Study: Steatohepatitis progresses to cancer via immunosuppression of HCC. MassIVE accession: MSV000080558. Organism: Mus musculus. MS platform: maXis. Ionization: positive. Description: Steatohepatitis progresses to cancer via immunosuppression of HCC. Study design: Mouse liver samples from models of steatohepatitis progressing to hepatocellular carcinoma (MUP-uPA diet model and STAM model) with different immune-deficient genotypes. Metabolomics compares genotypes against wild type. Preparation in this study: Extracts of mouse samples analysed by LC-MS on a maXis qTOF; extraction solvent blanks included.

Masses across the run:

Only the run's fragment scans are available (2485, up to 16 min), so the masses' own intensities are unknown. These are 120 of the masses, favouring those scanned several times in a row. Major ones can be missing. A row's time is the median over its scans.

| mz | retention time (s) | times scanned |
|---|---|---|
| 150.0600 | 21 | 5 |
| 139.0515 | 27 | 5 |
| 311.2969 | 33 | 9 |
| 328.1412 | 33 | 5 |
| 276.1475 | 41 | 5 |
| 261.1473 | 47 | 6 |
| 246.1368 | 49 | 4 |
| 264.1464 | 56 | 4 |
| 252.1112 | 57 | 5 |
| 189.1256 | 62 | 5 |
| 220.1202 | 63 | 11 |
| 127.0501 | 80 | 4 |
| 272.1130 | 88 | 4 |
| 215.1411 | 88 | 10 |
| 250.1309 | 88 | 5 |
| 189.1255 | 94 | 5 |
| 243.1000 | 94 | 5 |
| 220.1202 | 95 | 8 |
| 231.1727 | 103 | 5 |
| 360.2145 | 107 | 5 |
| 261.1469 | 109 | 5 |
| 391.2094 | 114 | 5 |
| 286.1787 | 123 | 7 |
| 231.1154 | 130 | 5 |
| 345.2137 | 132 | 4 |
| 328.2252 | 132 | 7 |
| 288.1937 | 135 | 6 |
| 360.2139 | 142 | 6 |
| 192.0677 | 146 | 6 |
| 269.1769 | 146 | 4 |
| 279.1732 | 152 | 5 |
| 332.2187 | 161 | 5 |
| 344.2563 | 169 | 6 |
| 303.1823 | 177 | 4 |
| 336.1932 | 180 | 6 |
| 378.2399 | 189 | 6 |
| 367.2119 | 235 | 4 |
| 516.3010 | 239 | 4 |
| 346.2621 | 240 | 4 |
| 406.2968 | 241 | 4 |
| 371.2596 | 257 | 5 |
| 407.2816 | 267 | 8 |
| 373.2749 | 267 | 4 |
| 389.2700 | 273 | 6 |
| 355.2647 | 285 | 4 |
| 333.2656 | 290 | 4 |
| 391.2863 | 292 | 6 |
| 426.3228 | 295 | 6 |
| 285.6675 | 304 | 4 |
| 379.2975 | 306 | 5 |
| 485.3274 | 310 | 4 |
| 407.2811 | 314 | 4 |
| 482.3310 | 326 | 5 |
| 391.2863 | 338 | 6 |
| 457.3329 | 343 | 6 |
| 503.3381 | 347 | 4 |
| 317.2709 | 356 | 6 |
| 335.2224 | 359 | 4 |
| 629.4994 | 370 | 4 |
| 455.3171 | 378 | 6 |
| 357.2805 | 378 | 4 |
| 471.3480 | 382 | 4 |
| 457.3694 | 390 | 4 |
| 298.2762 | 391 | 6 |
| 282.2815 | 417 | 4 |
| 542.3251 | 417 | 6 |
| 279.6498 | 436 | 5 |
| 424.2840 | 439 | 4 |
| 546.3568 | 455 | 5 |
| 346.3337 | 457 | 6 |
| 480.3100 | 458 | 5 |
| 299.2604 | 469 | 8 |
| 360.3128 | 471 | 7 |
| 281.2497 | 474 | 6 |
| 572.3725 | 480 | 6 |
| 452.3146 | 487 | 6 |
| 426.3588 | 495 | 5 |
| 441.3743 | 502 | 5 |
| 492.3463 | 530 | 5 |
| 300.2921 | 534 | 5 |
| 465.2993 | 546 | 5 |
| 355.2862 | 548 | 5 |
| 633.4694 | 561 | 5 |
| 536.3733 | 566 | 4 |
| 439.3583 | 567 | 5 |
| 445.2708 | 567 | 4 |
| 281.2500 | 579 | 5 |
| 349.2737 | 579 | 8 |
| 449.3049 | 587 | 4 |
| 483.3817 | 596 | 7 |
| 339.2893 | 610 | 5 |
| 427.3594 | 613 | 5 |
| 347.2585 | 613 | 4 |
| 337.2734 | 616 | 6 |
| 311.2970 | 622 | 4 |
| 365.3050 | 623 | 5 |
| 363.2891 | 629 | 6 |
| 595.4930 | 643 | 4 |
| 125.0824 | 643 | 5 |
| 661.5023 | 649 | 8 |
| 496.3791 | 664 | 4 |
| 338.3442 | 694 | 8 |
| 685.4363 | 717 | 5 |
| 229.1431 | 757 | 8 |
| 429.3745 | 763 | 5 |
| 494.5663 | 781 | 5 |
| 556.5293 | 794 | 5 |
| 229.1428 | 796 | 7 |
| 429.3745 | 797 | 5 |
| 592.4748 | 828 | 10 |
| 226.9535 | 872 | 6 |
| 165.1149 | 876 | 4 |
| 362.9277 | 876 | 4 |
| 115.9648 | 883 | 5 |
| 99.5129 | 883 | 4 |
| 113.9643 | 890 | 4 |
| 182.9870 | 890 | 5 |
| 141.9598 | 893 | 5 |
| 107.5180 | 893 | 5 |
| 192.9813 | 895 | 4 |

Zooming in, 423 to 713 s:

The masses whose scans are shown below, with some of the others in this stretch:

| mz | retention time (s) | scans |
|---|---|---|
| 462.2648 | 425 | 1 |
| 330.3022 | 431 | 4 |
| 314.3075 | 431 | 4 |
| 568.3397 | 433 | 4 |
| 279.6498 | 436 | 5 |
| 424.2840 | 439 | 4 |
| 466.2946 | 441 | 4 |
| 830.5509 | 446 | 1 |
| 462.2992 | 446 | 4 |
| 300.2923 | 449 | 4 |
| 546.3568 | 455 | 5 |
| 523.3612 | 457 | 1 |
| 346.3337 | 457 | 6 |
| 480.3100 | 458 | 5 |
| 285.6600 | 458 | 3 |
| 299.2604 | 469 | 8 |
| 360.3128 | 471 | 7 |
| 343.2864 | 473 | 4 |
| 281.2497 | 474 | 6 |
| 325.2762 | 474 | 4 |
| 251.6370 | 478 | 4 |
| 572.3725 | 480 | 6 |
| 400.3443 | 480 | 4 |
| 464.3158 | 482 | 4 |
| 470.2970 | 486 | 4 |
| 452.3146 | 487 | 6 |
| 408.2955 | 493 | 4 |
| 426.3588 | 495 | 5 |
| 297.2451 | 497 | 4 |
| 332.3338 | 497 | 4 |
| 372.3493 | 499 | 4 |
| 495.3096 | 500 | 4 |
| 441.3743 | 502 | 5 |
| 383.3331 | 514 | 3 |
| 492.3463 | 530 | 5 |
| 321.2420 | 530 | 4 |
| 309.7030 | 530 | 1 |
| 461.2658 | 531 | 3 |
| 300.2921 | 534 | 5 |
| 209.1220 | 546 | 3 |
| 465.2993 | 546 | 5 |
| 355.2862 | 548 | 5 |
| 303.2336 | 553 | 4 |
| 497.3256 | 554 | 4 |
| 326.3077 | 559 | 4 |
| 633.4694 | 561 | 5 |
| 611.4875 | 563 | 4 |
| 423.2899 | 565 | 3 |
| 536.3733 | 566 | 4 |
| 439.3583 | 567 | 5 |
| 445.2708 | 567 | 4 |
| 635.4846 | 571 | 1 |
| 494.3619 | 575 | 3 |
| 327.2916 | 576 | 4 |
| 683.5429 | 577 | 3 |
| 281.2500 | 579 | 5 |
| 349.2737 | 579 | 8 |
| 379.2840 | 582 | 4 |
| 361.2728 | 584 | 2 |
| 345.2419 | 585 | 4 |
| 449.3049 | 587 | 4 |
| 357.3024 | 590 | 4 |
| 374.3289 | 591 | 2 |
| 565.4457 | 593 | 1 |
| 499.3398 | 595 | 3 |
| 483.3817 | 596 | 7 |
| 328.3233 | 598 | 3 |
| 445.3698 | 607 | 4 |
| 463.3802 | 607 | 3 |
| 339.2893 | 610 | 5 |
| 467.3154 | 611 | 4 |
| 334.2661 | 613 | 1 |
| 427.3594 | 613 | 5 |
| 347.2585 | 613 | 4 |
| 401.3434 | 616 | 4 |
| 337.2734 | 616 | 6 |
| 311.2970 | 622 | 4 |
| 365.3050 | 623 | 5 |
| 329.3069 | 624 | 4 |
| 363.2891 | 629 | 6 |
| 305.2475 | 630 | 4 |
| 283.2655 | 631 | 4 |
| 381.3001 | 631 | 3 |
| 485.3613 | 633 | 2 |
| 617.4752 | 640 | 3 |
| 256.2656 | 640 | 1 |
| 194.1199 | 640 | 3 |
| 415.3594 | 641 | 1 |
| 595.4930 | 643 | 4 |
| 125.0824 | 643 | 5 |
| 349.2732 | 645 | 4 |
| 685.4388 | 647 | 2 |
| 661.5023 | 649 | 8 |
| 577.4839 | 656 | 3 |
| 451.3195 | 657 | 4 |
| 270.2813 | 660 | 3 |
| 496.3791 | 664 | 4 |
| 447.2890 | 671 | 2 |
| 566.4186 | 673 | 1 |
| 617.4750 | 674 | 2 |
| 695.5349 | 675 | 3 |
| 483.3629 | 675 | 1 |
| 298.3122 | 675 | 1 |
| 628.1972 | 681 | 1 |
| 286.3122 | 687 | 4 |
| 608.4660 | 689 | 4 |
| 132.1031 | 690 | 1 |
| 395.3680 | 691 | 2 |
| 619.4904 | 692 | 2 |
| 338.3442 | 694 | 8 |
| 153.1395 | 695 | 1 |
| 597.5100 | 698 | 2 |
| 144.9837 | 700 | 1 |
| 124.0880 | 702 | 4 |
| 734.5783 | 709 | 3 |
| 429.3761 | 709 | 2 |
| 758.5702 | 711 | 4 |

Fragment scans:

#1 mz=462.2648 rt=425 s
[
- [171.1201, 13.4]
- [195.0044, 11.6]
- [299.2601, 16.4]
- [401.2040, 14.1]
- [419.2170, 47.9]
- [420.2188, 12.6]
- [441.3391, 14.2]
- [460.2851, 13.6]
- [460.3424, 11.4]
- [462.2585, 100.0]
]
No formula scored well. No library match.

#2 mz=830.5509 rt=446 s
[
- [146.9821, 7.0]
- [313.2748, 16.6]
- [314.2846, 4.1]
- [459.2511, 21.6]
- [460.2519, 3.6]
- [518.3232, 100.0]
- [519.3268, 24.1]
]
Best ion formula, uncertain: C42H82NNaO11P+. Confidence 0.59.
Fragment ions:
- 146.9821 C2H5NaO4P+
- 313.2748 C19H37O3+
Candidates for C42H82NO11P [M+Na]+, with the chance of each:
- CCCCCCCCCCCCCCCC(=O)OCC(COP(=O)([O-])OCC[N+](C)(C)C)OC(=O)CCCCCCCC1OOC(CCCCCCCC)O1, p=0.08
- other, p=0.92

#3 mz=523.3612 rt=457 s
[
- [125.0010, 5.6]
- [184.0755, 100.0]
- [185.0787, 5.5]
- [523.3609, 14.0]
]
Ion formula C26H53NO7P+; adduct and structure open. The selected precursor is its M+1 isotope peak. Confidence 0.98.

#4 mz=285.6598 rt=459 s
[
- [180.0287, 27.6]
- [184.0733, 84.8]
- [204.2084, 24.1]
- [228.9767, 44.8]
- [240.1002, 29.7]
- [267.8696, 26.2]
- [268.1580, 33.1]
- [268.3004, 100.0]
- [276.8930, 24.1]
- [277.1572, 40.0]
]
No formula scored well. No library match.

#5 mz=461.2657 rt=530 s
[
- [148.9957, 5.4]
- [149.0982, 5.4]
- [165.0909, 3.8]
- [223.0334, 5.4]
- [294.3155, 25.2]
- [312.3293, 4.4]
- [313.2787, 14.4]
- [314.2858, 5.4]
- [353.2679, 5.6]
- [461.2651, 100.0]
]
Ion formula C21H43NaO7P+; adduct and structure open. Another ion of the same compound would help confirm this.

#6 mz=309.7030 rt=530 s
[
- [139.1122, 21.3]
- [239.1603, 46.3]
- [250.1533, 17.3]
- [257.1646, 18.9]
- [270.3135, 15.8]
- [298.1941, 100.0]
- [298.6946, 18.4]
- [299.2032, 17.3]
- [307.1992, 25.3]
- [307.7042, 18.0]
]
No formula scored well. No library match.

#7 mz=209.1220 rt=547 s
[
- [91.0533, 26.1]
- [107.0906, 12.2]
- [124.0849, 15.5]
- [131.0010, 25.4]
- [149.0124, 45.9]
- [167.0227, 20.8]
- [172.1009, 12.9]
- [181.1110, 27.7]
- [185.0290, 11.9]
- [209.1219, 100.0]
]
No formula scored well. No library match.

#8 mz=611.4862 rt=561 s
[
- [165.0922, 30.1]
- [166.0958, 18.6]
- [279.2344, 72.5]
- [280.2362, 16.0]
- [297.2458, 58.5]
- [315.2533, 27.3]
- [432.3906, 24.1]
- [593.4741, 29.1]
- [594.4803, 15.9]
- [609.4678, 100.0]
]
Best ion formula, uncertain: C36H67O7+. This scan alone may not settle the call.

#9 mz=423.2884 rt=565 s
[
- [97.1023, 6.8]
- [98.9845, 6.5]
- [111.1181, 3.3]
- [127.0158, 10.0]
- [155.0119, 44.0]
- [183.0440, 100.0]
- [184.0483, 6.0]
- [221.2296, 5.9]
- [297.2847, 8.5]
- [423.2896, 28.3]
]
Best ion formula, uncertain: C21H44O6P+. This scan alone may not settle the call.

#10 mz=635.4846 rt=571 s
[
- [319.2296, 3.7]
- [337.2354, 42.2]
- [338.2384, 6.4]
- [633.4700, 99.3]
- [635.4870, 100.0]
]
Best ion formula, uncertain: C36H68NaO7+. This scan alone may not settle the call.

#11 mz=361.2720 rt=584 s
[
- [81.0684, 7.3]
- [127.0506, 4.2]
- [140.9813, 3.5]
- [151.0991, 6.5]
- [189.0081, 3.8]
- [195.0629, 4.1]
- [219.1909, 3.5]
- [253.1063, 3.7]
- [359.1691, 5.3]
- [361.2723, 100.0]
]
Best ion formula, uncertain: C21H38NaO3+. Another ion of the same compound would help confirm this.

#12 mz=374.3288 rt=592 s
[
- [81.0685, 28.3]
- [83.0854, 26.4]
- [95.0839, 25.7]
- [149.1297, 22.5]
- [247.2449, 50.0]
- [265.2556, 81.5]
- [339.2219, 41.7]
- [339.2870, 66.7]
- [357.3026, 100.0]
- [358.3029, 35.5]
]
Ion formula C21H44NO4+; adduct and structure open. This scan alone may not settle the call. Some main peaks are unassigned, so the spectrum may be mixed.

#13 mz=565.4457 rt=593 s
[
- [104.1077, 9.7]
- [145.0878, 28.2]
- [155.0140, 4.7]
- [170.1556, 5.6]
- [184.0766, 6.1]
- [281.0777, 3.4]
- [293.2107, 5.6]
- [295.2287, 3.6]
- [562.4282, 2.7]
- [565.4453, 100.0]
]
Fragments with one fitting formula: 104.1077 C5H14NO+. Possible markers: 104.1077 (choline). No formula scored well. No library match.

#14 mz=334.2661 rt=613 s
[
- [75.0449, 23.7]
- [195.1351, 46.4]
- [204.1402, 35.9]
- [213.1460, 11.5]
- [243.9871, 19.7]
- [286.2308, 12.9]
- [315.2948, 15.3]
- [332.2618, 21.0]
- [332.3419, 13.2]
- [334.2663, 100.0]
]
Fragments with one fitting formula: 75.0449 C3H7O2+. No formula scored well. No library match.

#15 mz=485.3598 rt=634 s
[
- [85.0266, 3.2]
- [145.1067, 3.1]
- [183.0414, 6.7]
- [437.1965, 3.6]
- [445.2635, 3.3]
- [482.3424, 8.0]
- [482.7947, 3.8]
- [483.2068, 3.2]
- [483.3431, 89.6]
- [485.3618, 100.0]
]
Formula candidates: C26H49N2O6+, score 0.09. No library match.

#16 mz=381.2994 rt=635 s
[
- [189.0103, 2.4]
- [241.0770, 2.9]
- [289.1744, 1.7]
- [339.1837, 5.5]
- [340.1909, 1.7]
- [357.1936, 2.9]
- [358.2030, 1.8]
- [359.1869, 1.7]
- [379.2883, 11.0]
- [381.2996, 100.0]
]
Best ion formula, uncertain: C21H42NaO4+. This scan alone may not settle the call.

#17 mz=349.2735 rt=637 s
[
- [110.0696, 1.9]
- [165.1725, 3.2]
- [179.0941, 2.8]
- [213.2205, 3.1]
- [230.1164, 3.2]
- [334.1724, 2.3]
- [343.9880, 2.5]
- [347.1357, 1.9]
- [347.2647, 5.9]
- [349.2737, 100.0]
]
Best ion formula, uncertain: C22H37O3+. This scan alone may not settle the call.

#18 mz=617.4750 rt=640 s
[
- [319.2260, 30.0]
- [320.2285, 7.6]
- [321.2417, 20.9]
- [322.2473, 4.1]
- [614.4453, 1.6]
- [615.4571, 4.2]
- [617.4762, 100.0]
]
Likely formula C36H66O6 ([M+Na]+, ion C36H66NaO6+). Confidence 0.77.
Fragment ions:
- 319.2260 C18H32NaO3+
- 617.4762 C36H66NaO6+ (precursor)

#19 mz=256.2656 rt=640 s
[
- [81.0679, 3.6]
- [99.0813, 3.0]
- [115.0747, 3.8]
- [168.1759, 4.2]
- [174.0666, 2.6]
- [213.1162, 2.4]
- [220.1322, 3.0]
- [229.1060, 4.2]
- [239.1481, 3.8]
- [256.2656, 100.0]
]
Best ion formula, uncertain: C16H34NO+. This scan alone may not settle the call.

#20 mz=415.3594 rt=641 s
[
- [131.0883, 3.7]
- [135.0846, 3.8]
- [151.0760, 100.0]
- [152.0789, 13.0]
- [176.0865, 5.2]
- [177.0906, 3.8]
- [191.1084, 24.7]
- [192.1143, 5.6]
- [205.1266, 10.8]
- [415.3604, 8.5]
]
Best ion formula, uncertain: C28H47O2+. This scan alone may not settle the call. Confidence 0.71.
Fragment ions:
- 151.0760 C9H11O2+
- 191.1084 C12H15O2+
- 415.3604 C28H47O2+ (precursor)
Candidates for C28H46O2 [M+H]+, with the chance of each:
- CC(=CCCC1(C)CCc2cc(O)c(C)c(C)c2O1)CCCC(C)CCCC(C)C, p=0.11
- CC(=CCCC(C)CCCC1(C)CCc2cc(O)c(C)c(C)c2O1)CCCC(C)C, p=0.09
- CC(C)=CCCC(C)CCCC(C)CCCC1(C)CCc2cc(O)c(C)c(C)c2O1, p=0.08
- CC(C)=CCCC(C)CCCC(C)CCCC1(C)CCc2c(C)c(O)cc(C)c2O1, p=0.07
- CC(=CCCC(C)CCCC1(C)CCc2c(C)c(O)cc(C)c2O1)CCCC(C)C, p=0.04
- other, p=0.61

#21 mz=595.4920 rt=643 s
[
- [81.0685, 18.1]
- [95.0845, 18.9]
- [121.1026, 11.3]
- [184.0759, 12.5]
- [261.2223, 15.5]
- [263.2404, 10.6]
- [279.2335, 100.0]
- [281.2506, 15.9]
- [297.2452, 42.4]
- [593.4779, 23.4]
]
Elutes with scan 18, and together they fit one molecule, C36H66O6, as [M+Na]+ there and [M+H]+ here. That would make the ion C36H67O6+.
Fragment ions:
- 261.2223 C18H29O+
- 279.2335 C18H31O2+
- 297.2452 C18H33O3+
Candidates for C36H66O6 [M+H]+, with the chance of each:
- CCCCCCC(O)CC1OC1CCCCCCCC(=O)OC(CC=CCCCCCCCC(=O)O)CCCCCC, p=0.07
- other, p=0.93

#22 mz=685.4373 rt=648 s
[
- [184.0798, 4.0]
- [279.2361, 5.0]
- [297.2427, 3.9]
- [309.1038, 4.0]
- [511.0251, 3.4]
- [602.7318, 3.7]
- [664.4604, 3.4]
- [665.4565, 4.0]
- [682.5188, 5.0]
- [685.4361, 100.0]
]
Best ion formula, uncertain: C42H63NaO4P+. Another ion of the same compound would help confirm this.

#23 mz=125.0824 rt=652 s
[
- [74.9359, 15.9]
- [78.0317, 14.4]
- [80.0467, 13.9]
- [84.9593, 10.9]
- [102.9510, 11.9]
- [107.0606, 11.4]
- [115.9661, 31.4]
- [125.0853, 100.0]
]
Best ion formula, uncertain: C5H9N4+. This scan alone may not settle the call.

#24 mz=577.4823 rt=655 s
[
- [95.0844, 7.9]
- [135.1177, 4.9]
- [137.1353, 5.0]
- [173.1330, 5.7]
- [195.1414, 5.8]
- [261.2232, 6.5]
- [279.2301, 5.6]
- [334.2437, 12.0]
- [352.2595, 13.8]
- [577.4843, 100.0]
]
Best ion formula, uncertain: C36H65O5+. This scan alone may not settle the call.

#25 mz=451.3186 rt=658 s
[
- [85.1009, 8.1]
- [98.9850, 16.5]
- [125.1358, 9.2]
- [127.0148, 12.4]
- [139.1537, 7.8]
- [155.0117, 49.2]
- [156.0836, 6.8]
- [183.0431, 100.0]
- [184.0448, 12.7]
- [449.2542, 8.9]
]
Fragments with one fitting formula: 85.1009 C6H13+. Formula candidates: C23H48O6P+, score 0.24. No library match.

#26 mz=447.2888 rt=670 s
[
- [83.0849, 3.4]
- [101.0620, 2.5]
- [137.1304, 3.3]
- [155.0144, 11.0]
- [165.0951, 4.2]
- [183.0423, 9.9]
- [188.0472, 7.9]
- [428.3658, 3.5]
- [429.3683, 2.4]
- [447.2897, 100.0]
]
Best ion formula, uncertain: C28H40NaO3+. Another ion of the same compound would help confirm this.

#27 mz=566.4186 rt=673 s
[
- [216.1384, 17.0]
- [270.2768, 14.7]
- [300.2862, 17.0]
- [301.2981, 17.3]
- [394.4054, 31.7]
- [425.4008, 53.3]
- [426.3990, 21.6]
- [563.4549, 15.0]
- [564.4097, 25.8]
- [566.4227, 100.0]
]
Best ion formula, uncertain: C29H61NO7P+.

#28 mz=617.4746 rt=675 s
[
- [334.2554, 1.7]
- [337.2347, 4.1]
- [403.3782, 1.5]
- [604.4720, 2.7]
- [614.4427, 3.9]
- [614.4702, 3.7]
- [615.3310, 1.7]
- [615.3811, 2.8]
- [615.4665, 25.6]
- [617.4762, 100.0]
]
Best ion formula, uncertain: C36H66NaO6+. This scan alone may not settle the call.

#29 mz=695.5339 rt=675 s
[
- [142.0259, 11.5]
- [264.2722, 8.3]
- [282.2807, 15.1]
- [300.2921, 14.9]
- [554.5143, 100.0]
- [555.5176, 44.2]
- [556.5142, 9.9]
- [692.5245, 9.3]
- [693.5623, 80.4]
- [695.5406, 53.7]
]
Likely inorganic or metal-containing ion. This scan alone may not settle the call. Confidence 0.78.

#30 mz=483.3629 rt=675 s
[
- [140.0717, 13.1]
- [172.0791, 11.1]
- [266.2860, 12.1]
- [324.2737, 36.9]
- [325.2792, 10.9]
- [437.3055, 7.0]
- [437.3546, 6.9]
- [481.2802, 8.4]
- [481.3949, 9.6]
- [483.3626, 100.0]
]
Fragments with one fitting formula: 140.0717 C7H10NO2+. Formula candidates: C27H51N2O3S+, score 0.24. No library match.

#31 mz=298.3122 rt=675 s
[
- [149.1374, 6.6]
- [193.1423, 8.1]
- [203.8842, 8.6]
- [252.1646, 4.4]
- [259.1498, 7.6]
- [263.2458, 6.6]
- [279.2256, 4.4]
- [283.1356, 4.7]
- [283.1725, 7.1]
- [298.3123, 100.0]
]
Best ion formula, uncertain: C19H40NO+.

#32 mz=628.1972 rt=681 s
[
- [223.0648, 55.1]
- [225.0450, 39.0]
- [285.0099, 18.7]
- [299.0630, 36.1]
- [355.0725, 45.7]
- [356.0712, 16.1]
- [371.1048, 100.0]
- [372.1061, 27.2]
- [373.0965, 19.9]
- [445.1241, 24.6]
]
Likely siloxane background ion. Confidence 0.95.

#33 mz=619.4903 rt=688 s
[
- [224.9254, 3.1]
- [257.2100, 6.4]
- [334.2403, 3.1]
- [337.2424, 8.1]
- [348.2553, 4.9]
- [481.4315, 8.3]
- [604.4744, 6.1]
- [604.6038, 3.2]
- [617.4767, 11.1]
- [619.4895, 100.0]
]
Best ion formula, uncertain: C36H68NaO6+. This scan alone may not settle the call.

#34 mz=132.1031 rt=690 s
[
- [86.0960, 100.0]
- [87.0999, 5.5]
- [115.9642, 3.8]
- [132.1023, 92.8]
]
Likely formula C6H13NO2 ([M+H]+, ion C6H14NO2+). This scan alone may not settle the call. Confidence 0.87.
Fragment ions:
- 86.0960 C5H12N+ (loss of CH2O2)
- 132.1023 C6H14NO2+ (precursor)
Candidates for C6H13NO2 [M+H]+, with the chance of each:
- Leucine, CC(C)CC(N)C(=O)O, p=0.43
- Isoleucine, CCC(C)C(N)C(=O)O, p=0.06
- other, p=0.51

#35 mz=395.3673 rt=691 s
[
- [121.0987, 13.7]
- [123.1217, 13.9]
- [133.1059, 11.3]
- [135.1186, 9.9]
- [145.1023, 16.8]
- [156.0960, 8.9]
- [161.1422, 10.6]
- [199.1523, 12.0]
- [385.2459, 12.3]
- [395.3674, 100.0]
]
Best ion formula, uncertain: C29H47+. This scan alone may not settle the call.

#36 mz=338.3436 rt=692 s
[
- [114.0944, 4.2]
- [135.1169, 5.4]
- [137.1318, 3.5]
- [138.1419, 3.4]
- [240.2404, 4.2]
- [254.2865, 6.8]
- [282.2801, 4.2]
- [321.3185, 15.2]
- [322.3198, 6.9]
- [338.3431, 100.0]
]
Best ion formula, uncertain: C22H44NO+.

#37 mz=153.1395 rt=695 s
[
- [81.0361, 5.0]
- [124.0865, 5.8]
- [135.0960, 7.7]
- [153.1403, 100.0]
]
Best ion formula, uncertain: C9H17N2+.

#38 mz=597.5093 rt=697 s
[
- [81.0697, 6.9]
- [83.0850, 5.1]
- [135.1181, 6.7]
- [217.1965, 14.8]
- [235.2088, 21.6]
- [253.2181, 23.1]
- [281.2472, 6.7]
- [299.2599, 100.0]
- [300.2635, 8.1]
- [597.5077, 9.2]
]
Best ion formula, uncertain: C36H69O6+. Confidence 0.81.
Fragment ions:
- 81.0697 C6H9+
- 83.0850 C6H11+
- 135.1181 C10H15+
- 217.1965 C16H25+
- 253.2181 C16H29O2+
- 281.2472 C18H33O2+
- 299.2599 C18H35O3+
- 597.5077 C36H69O6+ (precursor)

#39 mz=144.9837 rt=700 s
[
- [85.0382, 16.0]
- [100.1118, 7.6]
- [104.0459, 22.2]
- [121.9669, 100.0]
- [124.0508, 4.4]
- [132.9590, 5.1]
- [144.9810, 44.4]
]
Best ion formula, uncertain: C5H2N2NaS+. This scan alone may not settle the call. Some main peaks are unassigned, so the spectrum may be mixed.

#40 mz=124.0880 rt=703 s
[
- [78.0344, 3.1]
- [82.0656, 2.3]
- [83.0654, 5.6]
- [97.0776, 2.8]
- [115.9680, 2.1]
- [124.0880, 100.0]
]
Ion formula C6H10N3+; adduct and structure open.

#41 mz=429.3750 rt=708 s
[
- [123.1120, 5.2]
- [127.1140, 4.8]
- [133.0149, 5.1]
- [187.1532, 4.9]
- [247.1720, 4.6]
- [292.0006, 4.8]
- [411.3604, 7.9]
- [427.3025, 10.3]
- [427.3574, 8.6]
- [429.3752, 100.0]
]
Best ion formula, uncertain: C29H49O2+.

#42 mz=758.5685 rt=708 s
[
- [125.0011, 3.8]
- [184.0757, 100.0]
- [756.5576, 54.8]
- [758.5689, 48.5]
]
Likely the lipid PC 34:2 (C42H80NO8P, [M+H]+). Confidence 0.75.
Fragment ions:
- 184.0757 C12H10NO+
- 758.5689 C42H81NO8P+ (precursor)

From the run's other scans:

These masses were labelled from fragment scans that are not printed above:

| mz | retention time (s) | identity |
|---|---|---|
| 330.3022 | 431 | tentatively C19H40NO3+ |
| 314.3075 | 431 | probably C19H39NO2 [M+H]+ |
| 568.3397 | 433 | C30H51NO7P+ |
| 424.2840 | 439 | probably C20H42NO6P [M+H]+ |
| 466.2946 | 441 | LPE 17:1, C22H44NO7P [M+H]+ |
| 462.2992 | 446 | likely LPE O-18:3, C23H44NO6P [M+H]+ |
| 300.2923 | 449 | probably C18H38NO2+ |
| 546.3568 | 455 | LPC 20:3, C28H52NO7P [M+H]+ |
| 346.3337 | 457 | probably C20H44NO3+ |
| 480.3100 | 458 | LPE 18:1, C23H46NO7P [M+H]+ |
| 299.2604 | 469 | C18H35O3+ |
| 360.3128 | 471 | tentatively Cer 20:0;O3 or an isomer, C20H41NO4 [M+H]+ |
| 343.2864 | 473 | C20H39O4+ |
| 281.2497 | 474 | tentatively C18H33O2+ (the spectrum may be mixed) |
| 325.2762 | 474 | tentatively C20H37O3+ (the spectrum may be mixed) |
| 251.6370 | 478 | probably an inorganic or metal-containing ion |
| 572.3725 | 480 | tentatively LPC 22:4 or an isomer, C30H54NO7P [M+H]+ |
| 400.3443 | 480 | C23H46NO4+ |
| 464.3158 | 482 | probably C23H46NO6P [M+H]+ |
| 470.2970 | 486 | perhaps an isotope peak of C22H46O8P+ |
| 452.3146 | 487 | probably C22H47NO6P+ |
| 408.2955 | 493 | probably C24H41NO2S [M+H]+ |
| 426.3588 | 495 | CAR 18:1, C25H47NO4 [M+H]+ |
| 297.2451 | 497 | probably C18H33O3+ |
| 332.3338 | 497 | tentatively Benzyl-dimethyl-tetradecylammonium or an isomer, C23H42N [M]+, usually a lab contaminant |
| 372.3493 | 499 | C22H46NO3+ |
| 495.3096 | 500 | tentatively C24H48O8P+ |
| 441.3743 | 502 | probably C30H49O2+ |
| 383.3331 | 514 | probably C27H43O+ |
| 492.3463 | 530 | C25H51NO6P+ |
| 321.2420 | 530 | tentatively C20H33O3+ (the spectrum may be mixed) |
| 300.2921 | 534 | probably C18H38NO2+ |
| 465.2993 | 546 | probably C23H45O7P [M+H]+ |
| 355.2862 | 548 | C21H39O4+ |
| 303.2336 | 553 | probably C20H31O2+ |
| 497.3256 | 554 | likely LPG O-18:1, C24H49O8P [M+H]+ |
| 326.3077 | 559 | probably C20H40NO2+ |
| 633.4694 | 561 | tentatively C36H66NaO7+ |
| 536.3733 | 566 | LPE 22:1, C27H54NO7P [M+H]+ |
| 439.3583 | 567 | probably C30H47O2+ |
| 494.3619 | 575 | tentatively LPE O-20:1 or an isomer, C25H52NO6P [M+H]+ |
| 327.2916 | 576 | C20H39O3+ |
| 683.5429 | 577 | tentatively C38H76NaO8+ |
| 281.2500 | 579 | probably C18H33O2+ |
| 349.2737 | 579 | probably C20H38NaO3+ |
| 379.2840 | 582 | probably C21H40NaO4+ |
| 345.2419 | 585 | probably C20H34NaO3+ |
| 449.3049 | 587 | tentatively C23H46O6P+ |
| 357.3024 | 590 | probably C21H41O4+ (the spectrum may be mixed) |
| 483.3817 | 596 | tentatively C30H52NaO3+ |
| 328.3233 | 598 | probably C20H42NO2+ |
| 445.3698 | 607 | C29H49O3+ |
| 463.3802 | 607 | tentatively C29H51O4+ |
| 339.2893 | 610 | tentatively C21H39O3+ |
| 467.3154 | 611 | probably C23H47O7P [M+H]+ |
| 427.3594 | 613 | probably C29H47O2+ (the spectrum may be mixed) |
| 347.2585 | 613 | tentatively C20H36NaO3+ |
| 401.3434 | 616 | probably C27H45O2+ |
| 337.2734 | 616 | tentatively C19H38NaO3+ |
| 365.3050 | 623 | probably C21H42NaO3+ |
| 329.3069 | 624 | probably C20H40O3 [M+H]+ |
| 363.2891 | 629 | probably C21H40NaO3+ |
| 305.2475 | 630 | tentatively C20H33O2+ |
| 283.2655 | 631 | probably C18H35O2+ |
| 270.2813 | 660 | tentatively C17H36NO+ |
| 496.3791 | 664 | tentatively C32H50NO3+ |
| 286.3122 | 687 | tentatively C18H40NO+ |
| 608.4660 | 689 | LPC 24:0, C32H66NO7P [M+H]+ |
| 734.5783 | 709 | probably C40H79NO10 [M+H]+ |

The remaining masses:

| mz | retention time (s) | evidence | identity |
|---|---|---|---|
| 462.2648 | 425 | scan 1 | unassigned |
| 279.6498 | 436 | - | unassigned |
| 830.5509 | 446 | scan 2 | tentatively C42H82NNaO11P+ |
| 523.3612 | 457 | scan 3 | perhaps an isotope peak of C26H53NO7P+ |
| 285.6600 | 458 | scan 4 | unassigned |
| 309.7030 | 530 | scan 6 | unassigned |
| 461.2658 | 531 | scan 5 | probably C21H43NaO7P+ |
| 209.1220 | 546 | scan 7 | unassigned |
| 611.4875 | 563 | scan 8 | tentatively C36H67O7+ |
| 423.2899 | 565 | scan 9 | tentatively C21H44O6P+ |
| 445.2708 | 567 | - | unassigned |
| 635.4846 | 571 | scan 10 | tentatively C36H68NaO7+ |
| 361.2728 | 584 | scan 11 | tentatively C21H38NaO3+ |
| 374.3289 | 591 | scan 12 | probably C21H44NO4+ (the spectrum may be mixed) |
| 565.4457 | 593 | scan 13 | unassigned |
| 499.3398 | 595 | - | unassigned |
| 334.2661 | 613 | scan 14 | unassigned |
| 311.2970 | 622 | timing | probably [M+H-H2O]+ of the molecule that gives 329.3069 (C20H40O3) |
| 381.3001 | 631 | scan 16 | tentatively C21H42NaO4+ |
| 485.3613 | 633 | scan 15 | unassigned |
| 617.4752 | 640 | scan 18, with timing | probably [M+Na]+ of the molecule that gives 595.4930 (C36H66O6) |
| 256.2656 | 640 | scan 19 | tentatively C16H34NO+ |
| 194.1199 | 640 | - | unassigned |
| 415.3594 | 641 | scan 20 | tentatively C28H47O2+ |
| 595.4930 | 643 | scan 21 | probably C36H66O6 [M+H]+ |
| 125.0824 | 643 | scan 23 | tentatively C5H9N4+ |
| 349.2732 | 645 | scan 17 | tentatively C22H37O3+ |
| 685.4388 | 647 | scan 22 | tentatively C42H63NaO4P+ |
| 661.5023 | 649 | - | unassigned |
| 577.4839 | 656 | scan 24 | tentatively C36H65O5+ |
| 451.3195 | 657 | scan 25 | unassigned |
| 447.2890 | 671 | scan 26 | tentatively C28H40NaO3+ |
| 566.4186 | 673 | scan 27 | tentatively C29H61NO7P+ |
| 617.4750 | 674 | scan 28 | tentatively C36H66NaO6+ |
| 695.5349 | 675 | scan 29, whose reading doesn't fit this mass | unassigned |
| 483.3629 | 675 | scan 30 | unassigned |
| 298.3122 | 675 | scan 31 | tentatively C19H40NO+ |
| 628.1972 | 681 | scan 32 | probably a siloxane background ion |
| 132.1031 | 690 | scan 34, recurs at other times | probably C6H13NO2 [M+H]+ (perhaps background, or a peak's tail) |
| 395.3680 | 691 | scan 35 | tentatively C29H47+ |
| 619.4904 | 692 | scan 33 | tentatively C36H68NaO6+ |
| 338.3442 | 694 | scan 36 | tentatively C22H44NO+ |
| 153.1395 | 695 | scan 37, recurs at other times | tentatively C9H17N2+ (perhaps background, or a peak's tail) |
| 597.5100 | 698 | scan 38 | tentatively C36H69O6+ |
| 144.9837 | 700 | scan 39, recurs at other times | tentatively C5H2N2NaS+ (the spectrum may be mixed) (perhaps background, or a peak's tail) |
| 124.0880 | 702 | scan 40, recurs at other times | probably C6H10N3+ (perhaps background, or a peak's tail) |
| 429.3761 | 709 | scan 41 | tentatively C29H49O2+ |
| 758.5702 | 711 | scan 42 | likely PC 34:2, C42H80NO8P [M+H]+ |

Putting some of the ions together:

- At 624 s, 2 masses probably come from one molecule, C20H40O3: 329.3069 [M+H]+ and 311.2970 [M+H-H2O]+.
- At 643 s, 2 masses probably come from one molecule, C36H66O6: 595.4930 [M+H]+ and 617.4752 [M+Na]+.